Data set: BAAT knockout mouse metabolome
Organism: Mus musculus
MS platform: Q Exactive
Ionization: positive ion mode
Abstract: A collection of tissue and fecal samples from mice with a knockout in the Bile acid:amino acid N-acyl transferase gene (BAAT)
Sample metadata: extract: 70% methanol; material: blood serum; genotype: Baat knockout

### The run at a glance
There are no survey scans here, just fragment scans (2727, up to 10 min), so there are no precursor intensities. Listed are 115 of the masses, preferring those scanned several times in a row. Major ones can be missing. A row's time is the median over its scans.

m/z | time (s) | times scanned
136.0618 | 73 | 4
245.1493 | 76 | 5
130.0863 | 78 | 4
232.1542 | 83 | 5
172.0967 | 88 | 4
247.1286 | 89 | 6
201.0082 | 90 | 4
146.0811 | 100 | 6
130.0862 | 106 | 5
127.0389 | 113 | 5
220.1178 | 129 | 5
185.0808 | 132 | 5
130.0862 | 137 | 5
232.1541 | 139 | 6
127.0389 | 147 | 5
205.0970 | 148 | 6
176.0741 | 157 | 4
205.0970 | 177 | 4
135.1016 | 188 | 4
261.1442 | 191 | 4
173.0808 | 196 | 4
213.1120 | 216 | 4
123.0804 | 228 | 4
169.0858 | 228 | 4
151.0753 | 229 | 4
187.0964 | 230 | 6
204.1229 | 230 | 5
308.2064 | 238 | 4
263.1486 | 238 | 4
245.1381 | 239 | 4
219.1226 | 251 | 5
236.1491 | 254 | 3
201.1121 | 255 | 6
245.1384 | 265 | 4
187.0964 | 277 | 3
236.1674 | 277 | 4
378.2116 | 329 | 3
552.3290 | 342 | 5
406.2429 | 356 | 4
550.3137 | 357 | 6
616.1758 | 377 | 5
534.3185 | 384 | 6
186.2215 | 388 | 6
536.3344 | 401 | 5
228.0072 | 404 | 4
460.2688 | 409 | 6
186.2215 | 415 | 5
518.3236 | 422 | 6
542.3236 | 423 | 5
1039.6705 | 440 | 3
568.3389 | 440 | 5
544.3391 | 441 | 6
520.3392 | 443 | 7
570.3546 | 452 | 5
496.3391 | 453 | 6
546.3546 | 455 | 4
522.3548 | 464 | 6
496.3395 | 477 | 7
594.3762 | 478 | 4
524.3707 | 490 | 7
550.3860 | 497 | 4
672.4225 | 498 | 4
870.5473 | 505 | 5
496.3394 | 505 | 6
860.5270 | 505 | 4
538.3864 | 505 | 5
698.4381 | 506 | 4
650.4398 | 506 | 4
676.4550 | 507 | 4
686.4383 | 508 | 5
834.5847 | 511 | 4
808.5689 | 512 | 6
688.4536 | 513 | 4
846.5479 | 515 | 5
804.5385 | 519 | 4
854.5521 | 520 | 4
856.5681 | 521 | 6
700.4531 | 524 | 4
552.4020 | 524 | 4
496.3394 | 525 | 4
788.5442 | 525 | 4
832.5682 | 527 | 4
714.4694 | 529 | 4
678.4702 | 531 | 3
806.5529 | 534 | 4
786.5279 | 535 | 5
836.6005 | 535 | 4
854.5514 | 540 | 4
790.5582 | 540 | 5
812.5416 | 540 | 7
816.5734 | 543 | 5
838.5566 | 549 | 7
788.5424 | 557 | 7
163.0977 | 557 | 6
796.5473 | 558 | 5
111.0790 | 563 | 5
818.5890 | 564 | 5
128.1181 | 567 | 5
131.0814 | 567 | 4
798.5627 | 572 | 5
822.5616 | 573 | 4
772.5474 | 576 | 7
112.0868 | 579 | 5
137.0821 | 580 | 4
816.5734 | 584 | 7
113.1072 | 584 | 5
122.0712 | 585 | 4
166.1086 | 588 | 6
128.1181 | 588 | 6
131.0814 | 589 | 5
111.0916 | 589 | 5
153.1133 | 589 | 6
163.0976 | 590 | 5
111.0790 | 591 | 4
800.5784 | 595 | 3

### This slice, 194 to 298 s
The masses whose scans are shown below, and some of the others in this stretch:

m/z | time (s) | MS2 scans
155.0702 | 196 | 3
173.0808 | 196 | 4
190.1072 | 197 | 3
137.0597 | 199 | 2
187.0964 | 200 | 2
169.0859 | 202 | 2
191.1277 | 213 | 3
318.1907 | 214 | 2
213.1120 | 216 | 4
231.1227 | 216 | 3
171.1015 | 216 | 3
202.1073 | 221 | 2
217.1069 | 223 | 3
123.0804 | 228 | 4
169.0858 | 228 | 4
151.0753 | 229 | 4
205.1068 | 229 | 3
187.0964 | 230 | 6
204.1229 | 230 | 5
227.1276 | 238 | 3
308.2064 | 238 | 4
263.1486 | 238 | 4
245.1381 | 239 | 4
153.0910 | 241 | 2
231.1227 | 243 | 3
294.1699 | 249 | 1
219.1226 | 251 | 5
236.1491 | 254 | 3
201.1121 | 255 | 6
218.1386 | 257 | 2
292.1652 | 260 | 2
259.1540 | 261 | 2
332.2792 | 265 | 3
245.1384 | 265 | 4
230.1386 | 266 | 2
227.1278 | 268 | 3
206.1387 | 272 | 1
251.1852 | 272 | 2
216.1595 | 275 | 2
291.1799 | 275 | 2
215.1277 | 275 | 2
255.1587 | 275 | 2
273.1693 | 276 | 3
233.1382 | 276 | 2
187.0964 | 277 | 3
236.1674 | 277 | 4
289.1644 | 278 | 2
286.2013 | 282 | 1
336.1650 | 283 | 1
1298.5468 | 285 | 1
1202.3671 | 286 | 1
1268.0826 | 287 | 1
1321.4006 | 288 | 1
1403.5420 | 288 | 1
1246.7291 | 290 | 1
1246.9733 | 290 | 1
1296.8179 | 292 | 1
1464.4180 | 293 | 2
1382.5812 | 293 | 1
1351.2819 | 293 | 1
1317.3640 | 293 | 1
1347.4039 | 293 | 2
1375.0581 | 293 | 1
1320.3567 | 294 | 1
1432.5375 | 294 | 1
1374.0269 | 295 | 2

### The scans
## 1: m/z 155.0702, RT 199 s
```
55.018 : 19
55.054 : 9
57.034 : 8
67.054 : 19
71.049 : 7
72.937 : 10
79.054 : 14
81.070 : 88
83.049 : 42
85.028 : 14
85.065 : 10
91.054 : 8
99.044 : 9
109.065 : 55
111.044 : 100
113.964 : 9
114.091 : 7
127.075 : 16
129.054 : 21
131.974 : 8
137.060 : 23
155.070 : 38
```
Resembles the [M+H-H2O]+ spectrum of Monomethyl glutaric acid (COC(=O)CCCC(=O)O, m/z 129.0546); the precursor differs by +C2H2. That gives C8H11O3+. Treat the relationship as a lead only.
Assigned peaks: 155.070 C8H11O3+ (precursor); 137.060 C8H9O2+ (H2O lost); 129.054 C6H9O3+ (C2H2 lost); 111.044 C6H7O2+ (C2H4O lost); 109.065 C7H9O+ (CH2O2 lost); 99.044 C5H7O2+ (C3H4O lost); 91.054 C7H7+ (CH2O2 + H2O lost); 85.028 C4H5O2+ (C4H6O lost); 83.049 C5H7O+ (C3H4O2 lost); 81.070 C6H9+ (C2H2O3 lost); 79.054 C6H7+ (C2H4O3 lost); 71.049 C4H7O+ (C4H4O2 lost); 67.054 C5H7+ (C3H4O3 lost); 57.034 C3H5O+ (C5H6O2 lost); 55.054 C4H7+; 55.018 C3H3O+

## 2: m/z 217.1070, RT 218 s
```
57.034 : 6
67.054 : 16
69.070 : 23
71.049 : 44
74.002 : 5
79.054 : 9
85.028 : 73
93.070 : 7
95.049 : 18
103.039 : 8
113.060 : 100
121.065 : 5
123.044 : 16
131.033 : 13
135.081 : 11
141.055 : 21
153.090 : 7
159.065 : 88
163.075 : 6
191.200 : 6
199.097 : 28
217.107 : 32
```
Tentative composition C10H17O5+.
Assigned peaks: 217.107 C10H17O5+ (precursor); 199.097 C10H15O4+ (H2O lost); 163.075 C10H11O2+ (3 H2O lost); 159.065 C7H11O4+ (C3H6O lost); 153.090 C9H13O2+ (CH2O2 + H2O lost); 141.055 C7H9O3+ (C3H8O2 lost); 135.081 C9H11O+; 131.033 C5H7O4+ (C5H10O lost); 123.044 C7H7O2+; 121.065 C8H9O+; 113.060 C6H9O2+; 103.039 C4H7O3+; 95.049 C6H7O+; 93.070 C7H9+; 85.028 C4H5O2+; 79.054 C6H7+; 71.049 C4H7O+; 69.070 C5H9+; 67.054 C5H7+; 57.034 C3H5O+

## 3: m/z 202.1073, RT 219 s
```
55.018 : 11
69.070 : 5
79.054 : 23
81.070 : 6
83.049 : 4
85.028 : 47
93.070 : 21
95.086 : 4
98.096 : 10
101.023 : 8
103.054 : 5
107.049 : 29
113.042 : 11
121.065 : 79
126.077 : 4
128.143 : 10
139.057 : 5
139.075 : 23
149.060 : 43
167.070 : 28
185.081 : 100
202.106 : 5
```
The ion is C9H16NO4+.
Assigned peaks: 202.106 C9H16NO4+ (precursor); 185.081 C9H13O4+ (NH3 lost); 167.070 C9H11O3+ (H2O + NH3 lost); 149.060 C9H9O2+ (2 H2O + NH3 lost); 139.075 C8H11O2+ (CH5NO2 lost); 121.065 C8H9O+; 107.049 C7H7O+; 103.054 C8H7+; 101.023 C4H5O3+; 95.086 C7H11+; 93.070 C7H9+; 85.028 C4H5O2+; 81.070 C6H9+; 79.054 C6H7+; 69.070 C5H9+; 55.018 C3H3O+

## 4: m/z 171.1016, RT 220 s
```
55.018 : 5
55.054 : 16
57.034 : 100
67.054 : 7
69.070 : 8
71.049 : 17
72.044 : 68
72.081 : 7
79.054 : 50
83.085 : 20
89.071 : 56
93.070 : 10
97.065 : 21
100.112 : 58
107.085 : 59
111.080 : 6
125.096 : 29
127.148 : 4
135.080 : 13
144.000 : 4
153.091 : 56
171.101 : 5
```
The ion is C9H15O3+.
Assigned peaks: 171.101 C9H15O3+ (precursor); 153.091 C9H13O2+ (H2O lost); 135.080 C9H11O+ (2 H2O lost); 125.096 C8H13O+ (CH2O2 lost); 111.080 C7H11O+ (C2H4O2 lost); 107.085 C8H11+ (CH2O2 + H2O lost); 97.065 C6H9O+ (C3H6O2 lost); 93.070 C7H9+ (C2H6O3 lost); 83.085 C6H11+ (C3H4O3 lost); 79.054 C6H7+ (C3H8O3 lost); 71.049 C4H7O+; 69.070 C5H9+; 67.054 C5H7+; 57.034 C3H5O+; 55.054 C4H7+; 55.018 C3H3O+

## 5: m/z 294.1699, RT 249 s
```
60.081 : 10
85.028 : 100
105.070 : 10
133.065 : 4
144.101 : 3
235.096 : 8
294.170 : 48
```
The ion is C16H24NO4+. Class: Fatty Acyls.
Assigned peaks: 294.170 C16H24NO4+ (precursor); 235.096 C13H15O4+ (C3H9N lost); 133.065 C9H9O+; 105.070 C8H9+; 85.028 C4H5O2+; 60.081 C3H10N+

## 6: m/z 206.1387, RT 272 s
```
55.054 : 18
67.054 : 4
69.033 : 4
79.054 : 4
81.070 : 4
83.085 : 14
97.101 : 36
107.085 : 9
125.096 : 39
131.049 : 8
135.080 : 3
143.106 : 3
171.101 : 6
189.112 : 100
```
C9H20NO4+; most likely C9H16O4 as [M+NH4]+. No structure assigned.
Assigned peaks: 189.112 C9H17O4+ (NH3 lost); 171.101 C9H15O3+ (H2O + NH3 lost); 125.096 C8H13O+; 107.085 C8H11+; 97.101 C7H13+; 83.085 C6H11+; 81.070 C6H9+; 55.054 C4H7+
Ranked candidates for C9H16O4 [M+NH4]+: Azelaic acid, O=C(O)CCCCCCCC(=O)O: 28%; something else: 72%

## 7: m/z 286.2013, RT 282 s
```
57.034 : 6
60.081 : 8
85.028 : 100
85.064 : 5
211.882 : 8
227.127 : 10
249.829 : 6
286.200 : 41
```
acylcarnitine; CAR 8:1; C15H27NO4; [M+H]+.
Assigned peaks: 286.200 C15H28NO4+ (precursor); 227.127 C12H19O4+ (C3H9N lost); 85.064 C5H9O+; 85.028 C4H5O2+; 60.081 C3H10N+; 57.034 C3H5O+

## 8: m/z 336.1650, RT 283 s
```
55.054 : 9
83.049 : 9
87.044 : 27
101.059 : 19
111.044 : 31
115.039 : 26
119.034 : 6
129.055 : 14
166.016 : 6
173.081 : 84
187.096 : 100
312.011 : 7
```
The ion is C14H26NO8+. Class: Carboxylic acids and derivatives.
Assigned peaks: 187.096 C9H15O4+; 173.081 C8H13O4+; 129.055 C6H9O3+; 119.034 C4H7O4+; 115.039 C5H7O3+; 111.044 C6H7O2+; 101.059 C5H9O2+; 87.044 C4H7O2+; 83.049 C5H7O+; 55.054 C4H7+

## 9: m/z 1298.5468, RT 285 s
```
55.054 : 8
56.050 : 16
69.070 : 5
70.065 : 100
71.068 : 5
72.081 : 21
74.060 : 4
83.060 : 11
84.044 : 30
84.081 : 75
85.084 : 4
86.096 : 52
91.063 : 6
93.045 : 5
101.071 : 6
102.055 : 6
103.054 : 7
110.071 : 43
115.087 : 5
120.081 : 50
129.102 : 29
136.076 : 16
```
Low-mass fragments fit 136.076 C8H10NO+, 129.102 C6H13N2O+, 120.081 C8H10N+, 110.071 C5H8N3+, 103.054 C8H7+, 102.055 C4H8NO2+, 101.071 C4H9N2O+, 93.045 C5H5N2+, 86.096 C5H12N+, 84.081 C5H10N+, 84.044 C4H6NO+, 83.060 C4H7N2+, 72.081 C4H10N+, 70.065 C4H8N+, 56.050 C3H6N+, 55.054 C4H7+.

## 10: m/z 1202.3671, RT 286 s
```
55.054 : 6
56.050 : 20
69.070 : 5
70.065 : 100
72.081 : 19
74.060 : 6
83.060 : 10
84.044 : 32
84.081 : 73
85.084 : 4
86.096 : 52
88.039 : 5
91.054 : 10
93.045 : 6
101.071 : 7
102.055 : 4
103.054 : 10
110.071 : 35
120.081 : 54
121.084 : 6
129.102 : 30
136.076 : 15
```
Low-mass fragments fit 136.076 C8H10NO+, 129.102 C6H13N2O+, 120.081 C8H10N+, 110.071 C5H8N3+, 103.054 C8H7+, 101.071 C4H9N2O+, 93.045 C5H5N2+, 91.054 C7H7+, 86.096 C5H12N+, 84.081 C5H10N+, 84.044 C4H6NO+, 83.060 C4H7N2+, 74.060 C3H8NO+, 72.081 C4H10N+, 70.065 C4H8N+, 56.050 C3H6N+, 55.054 C4H7+.

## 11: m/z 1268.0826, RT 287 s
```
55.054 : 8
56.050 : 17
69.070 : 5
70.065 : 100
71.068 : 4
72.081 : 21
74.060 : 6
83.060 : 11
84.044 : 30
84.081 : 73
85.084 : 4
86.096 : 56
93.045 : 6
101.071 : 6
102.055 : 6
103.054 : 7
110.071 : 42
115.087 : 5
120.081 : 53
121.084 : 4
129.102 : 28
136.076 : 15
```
Low-mass fragments fit 136.076 C8H10NO+, 129.102 C6H13N2O+, 120.081 C8H10N+, 110.071 C5H8N3+, 103.054 C8H7+, 102.055 C4H8NO2+, 101.071 C4H9N2O+, 93.045 C5H5N2+, 86.096 C5H12N+, 84.081 C5H10N+, 84.044 C4H6NO+, 83.060 C4H7N2+, 74.060 C3H8NO+, 72.081 C4H10N+, 70.065 C4H8N+, 69.070 C5H9+, 56.050 C3H6N+, 55.054 C4H7+.

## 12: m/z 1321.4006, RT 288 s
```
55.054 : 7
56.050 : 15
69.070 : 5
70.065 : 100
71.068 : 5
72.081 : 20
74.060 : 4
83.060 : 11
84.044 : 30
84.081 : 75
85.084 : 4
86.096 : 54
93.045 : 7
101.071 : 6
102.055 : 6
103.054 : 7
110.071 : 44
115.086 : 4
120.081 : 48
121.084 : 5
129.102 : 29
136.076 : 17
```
Low-mass fragments fit 136.076 C8H10NO+, 129.102 C6H13N2O+, 120.081 C8H10N+, 110.071 C5H8N3+, 103.054 C8H7+, 102.055 C4H8NO2+, 101.071 C4H9N2O+, 93.045 C5H5N2+, 86.096 C5H12N+, 84.081 C5H10N+, 84.044 C4H6NO+, 83.060 C4H7N2+, 72.081 C4H10N+, 70.065 C4H8N+, 69.070 C5H9+, 56.050 C3H6N+, 55.054 C4H7+.

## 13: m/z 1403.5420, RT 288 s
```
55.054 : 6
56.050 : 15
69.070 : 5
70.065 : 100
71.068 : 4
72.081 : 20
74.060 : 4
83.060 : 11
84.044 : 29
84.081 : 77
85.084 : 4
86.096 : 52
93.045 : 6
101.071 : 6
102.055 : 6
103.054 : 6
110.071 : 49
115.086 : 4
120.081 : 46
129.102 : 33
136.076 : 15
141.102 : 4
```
Low-mass fragments fit 136.076 C8H10NO+, 129.102 C6H13N2O+, 120.081 C8H10N+, 110.071 C5H8N3+, 103.054 C8H7+, 102.055 C4H8NO2+, 101.071 C4H9N2O+, 93.045 C5H5N2+, 86.096 C5H12N+, 84.081 C5H10N+, 84.044 C4H6NO+, 83.060 C4H7N2+, 72.081 C4H10N+, 70.065 C4H8N+, 56.050 C3H6N+, 55.054 C4H7+.

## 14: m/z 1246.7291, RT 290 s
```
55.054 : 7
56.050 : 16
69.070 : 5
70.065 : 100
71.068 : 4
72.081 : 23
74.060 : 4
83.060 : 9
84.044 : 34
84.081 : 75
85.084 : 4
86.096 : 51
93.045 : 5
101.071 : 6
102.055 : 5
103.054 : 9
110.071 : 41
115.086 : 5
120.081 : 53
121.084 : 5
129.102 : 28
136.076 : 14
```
Low-mass fragments fit 136.076 C8H10NO+, 129.102 C6H13N2O+, 120.081 C8H10N+, 115.086 C5H11N2O+, 110.071 C5H8N3+, 103.054 C8H7+, 101.071 C4H9N2O+, 86.096 C5H12N+, 84.081 C5H10N+, 84.044 C4H6NO+, 83.060 C4H7N2+, 72.081 C4H10N+, 70.065 C4H8N+, 56.050 C3H6N+, 55.054 C4H7+.

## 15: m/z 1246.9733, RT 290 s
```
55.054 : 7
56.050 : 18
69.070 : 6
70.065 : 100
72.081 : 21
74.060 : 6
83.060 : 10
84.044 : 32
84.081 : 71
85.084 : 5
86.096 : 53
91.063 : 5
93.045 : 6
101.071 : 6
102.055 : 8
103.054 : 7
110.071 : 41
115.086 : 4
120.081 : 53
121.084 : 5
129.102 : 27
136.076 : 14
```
Low-mass fragments fit 136.076 C8H10NO+, 129.102 C6H13N2O+, 120.081 C8H10N+, 110.071 C5H8N3+, 103.054 C8H7+, 102.055 C4H8NO2+, 101.071 C4H9N2O+, 93.045 C5H5N2+, 86.096 C5H12N+, 84.081 C5H10N+, 84.044 C4H6NO+, 83.060 C4H7N2+, 74.060 C3H8NO+, 72.081 C4H10N+, 70.065 C4H8N+, 69.070 C5H9+, 56.050 C3H6N+, 55.054 C4H7+.

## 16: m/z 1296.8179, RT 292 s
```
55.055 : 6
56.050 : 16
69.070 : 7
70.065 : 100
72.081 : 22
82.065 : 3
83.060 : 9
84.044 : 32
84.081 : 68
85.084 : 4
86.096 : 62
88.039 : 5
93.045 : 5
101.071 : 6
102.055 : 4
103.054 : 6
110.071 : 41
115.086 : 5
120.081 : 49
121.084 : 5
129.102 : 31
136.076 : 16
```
Tentative composition C60H110N15O16+. This ion alone may not settle the call.
Assigned peaks: 136.076 C8H10NO+; 129.102 C6H13N2O+; 120.081 C8H10N+; 115.086 C5H11N2O+; 110.071 C5H8N3+; 103.054 C8H7+; 102.055 C4H8NO2+; 101.071 C4H9N2O+; 93.045 C5H5N2+; 88.039 C3H6NO2+; 86.096 C5H12N+; 84.081 C5H10N+; 84.044 C4H6NO+; 83.060 C4H7N2+; 72.081 C4H10N+; 70.065 C4H8N+; 69.070 C5H9+; 56.050 C3H6N+; 55.055 C4H7+

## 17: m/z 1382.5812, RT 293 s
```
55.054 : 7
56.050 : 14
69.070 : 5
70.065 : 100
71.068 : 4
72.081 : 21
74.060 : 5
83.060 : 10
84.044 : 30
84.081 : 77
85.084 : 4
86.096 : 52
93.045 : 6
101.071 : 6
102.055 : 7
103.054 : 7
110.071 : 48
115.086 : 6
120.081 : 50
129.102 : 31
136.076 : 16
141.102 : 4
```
Low-mass fragments fit 136.076 C8H10NO+, 129.102 C6H13N2O+, 120.081 C8H10N+, 115.086 C5H11N2O+, 110.071 C5H8N3+, 103.054 C8H7+, 102.055 C4H8NO2+, 101.071 C4H9N2O+, 93.045 C5H5N2+, 86.096 C5H12N+, 84.081 C5H10N+, 84.044 C4H6NO+, 83.060 C4H7N2+, 74.060 C3H8NO+, 72.081 C4H10N+, 70.065 C4H8N+, 56.050 C3H6N+, 55.054 C4H7+.

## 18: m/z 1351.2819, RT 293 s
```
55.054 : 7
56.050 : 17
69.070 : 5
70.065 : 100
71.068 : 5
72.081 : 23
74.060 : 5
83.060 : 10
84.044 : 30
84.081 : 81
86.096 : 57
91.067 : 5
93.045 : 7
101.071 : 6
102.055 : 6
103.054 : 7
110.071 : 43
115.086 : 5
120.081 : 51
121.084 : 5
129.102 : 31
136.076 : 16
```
Low-mass fragments fit 136.076 C8H10NO+, 129.102 C6H13N2O+, 120.081 C8H10N+, 110.071 C5H8N3+, 103.054 C8H7+, 102.055 C4H8NO2+, 101.071 C4H9N2O+, 93.045 C5H5N2+, 86.096 C5H12N+, 84.081 C5H10N+, 84.044 C4H6NO+, 83.060 C4H7N2+, 74.060 C3H8NO+, 72.081 C4H10N+, 70.065 C4H8N+, 69.070 C5H9+, 56.050 C3H6N+, 55.054 C4H7+.

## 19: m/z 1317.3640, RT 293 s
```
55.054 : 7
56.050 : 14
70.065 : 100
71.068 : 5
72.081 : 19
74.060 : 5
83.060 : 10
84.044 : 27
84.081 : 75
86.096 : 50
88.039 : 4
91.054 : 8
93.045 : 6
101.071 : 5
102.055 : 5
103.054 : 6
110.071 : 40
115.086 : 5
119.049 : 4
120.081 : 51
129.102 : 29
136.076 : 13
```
Tentative composition C63H63Cl2N10O18+. This ion alone may not settle the call.
Assigned peaks: 136.076 C8H10NO+; 129.102 C6H13N2O+; 120.081 C8H10N+; 119.049 C8H7O+; 115.086 C5H11N2O+; 110.071 C5H8N3+; 103.054 C8H7+; 102.055 C4H8NO2+; 101.071 C4H9N2O+; 93.045 C5H5N2+; 91.054 C7H7+; 88.039 C3H6NO2+; 86.096 C5H12N+; 84.081 C5H10N+; 84.044 C4H6NO+; 83.060 C4H7N2+; 74.060 C3H8NO+; 72.081 C4H10N+; 70.065 C4H8N+; 56.050 C3H6N+; 55.054 C4H7+

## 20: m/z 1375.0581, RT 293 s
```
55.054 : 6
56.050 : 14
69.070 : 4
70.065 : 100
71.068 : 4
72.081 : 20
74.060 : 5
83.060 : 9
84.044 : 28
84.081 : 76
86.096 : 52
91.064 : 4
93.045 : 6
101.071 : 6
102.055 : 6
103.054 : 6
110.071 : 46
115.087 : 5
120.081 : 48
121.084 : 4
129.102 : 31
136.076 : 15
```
Low-mass fragments fit 136.076 C8H10NO+, 129.102 C6H13N2O+, 120.081 C8H10N+, 110.071 C5H8N3+, 103.054 C8H7+, 102.055 C4H8NO2+, 101.071 C4H9N2O+, 93.045 C5H5N2+, 86.096 C5H12N+, 84.081 C5H10N+, 84.044 C4H6NO+, 83.060 C4H7N2+, 74.060 C3H8NO+, 72.081 C4H10N+, 70.065 C4H8N+, 56.050 C3H6N+, 55.054 C4H7+.

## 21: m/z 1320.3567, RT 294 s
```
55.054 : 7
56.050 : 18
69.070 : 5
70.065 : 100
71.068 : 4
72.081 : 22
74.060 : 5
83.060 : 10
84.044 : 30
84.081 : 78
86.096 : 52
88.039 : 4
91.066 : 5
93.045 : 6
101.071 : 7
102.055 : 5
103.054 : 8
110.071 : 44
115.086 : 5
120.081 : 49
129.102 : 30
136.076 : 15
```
Low-mass fragments fit 136.076 C8H10NO+, 129.102 C6H13N2O+, 120.081 C8H10N+, 110.071 C5H8N3+, 103.054 C8H7+, 102.055 C4H8NO2+, 101.071 C4H9N2O+, 93.045 C5H5N2+, 86.096 C5H12N+, 84.081 C5H10N+, 84.044 C4H6NO+, 83.060 C4H7N2+, 72.081 C4H10N+, 70.065 C4H8N+, 69.070 C5H9+, 56.050 C3H6N+, 55.054 C4H7+.

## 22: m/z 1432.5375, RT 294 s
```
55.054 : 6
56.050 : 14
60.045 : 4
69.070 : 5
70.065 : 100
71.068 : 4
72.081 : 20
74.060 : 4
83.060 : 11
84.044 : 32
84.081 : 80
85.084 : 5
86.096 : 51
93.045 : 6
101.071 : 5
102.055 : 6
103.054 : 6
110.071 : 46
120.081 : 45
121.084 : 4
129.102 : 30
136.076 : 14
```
Low-mass fragments fit 136.076 C8H10NO+, 129.102 C6H13N2O+, 120.081 C8H10N+, 110.071 C5H8N3+, 103.054 C8H7+, 102.055 C4H8NO2+, 101.071 C4H9N2O+, 93.045 C5H5N2+, 86.096 C5H12N+, 84.081 C5H10N+, 84.044 C4H6NO+, 83.060 C4H7N2+, 72.081 C4H10N+, 70.065 C4H8N+, 56.050 C3H6N+, 55.054 C4H7+.

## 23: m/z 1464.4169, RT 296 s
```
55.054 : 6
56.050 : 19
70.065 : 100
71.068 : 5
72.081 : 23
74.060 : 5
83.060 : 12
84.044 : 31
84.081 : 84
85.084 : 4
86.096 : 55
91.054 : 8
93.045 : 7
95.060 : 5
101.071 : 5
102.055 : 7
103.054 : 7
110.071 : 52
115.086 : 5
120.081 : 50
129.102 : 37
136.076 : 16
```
Low-mass fragments fit 136.076 C8H10NO+, 129.102 C6H13N2O+, 120.081 C8H10N+, 110.071 C5H8N3+, 103.054 C8H7+, 102.055 C4H8NO2+, 93.045 C5H5N2+, 91.054 C7H7+, 86.096 C5H12N+, 84.081 C5H10N+, 84.044 C4H6NO+, 83.060 C4H7N2+, 72.081 C4H10N+, 70.065 C4H8N+, 56.050 C3H6N+, 55.054 C4H7+.

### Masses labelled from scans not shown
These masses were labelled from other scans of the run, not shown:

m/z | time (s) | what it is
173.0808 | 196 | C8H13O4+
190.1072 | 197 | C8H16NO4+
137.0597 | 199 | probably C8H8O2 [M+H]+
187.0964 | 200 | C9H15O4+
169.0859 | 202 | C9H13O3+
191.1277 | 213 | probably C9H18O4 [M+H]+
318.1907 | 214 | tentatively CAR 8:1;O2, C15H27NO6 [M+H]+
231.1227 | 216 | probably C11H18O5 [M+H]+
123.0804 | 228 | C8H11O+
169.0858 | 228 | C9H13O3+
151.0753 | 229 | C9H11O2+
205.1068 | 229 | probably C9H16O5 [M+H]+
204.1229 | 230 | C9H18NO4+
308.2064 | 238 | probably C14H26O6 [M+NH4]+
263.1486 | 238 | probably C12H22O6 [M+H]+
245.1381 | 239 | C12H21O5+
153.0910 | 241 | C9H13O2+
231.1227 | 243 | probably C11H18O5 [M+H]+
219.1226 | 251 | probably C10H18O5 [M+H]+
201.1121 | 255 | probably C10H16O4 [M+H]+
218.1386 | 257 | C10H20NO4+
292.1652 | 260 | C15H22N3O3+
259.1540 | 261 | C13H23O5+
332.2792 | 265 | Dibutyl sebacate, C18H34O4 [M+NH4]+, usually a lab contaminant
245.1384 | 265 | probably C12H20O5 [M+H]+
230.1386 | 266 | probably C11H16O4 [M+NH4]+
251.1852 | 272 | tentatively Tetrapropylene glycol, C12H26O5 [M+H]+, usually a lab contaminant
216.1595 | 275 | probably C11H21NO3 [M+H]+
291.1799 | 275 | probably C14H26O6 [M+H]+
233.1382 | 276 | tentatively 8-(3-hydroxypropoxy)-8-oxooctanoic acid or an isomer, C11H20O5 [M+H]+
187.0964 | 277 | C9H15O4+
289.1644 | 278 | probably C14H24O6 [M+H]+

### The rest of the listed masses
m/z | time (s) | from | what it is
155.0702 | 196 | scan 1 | C8H11O3+
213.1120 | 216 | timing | probably [M+H-H2O]+ of the molecule that gives 231.1227 (C11H18O5)
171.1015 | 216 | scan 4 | C9H15O3+
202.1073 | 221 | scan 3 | C9H16NO4+
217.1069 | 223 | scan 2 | tentatively C10H17O5+
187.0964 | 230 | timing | probably [M+H-H2O]+ of the molecule that gives 205.1068 (C9H16O5)
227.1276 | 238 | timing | probably [M+H-2H2O]+ of the molecule that gives 263.1486 (C12H22O6)
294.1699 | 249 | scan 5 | C16H24NO4+
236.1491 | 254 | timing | probably [M+NH4]+ of the molecule that gives 219.1226 (C10H18O5)
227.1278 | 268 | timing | probably [M+H-H2O]+ of the molecule that gives 245.1384 (C12H20O5)
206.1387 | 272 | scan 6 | probably C9H16O4 [M+NH4]+
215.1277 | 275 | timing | probably [M+H-H2O]+ of the molecule that gives 233.1382 (tentatively 8-(3-hydroxypropoxy)-8-oxooctanoic acid or an isomer)
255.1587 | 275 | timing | probably [M+H-2H2O]+ of the molecule that gives 291.1799 (C14H26O6)
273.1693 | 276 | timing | probably [M+H-H2O]+ of the molecule that gives 291.1799 (C14H26O6)
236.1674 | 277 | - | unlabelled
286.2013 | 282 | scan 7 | CAR 8:1, C15H27NO4 [M+H]+
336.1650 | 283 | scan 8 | C14H26NO8+
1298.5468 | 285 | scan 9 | unlabelled
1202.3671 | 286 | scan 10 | unlabelled
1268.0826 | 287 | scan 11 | unlabelled
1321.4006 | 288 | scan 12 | unlabelled
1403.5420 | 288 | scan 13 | unlabelled
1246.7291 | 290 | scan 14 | unlabelled
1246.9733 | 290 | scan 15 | unlabelled
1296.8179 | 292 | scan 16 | tentatively C60H110N15O16+
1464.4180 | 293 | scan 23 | unlabelled
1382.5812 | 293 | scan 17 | unlabelled
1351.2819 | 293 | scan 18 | unlabelled
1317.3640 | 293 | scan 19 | tentatively C63H63Cl2N10O18+
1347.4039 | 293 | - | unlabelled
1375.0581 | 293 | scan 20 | unlabelled
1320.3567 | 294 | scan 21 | unlabelled
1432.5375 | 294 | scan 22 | unlabelled
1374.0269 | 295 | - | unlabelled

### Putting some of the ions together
- At 216 s, 2 masses probably come from one molecule, C11H18O5: 231.1227 [M+H]+ and 213.1120 [M+H-H2O]+.
- At 229 s, 2 masses probably come from one molecule, C9H16O5: 205.1068 [M+H]+ and 187.0964 [M+H-H2O]+.
- At 238 s, 2 masses probably come from one molecule, C12H22O6: 263.1486 [M+H]+ and 227.1276 [M+H-2H2O]+.
- At 251 s, 2 masses probably come from one molecule, C10H18O5: 219.1226 [M+H]+ and 236.1491 [M+NH4]+.
- At 265 s, 2 masses probably come from one molecule, C12H20O5: 245.1384 [M+H]+ and 227.1278 [M+H-H2O]+.
- At 275 s, 3 masses probably come from one molecule, C14H26O6: 291.1799 [M+H]+, 273.1693 [M+H-H2O]+ and 255.1587 [M+H-2H2O]+.
- At 276 s, 2 masses probably come from one molecule, tentatively 8-(3-hydroxypropoxy)-8-oxooctanoic acid or an isomer (C11H20O5): 233.1382 [M+H]+ and 215.1277 [M+H-H2O]+.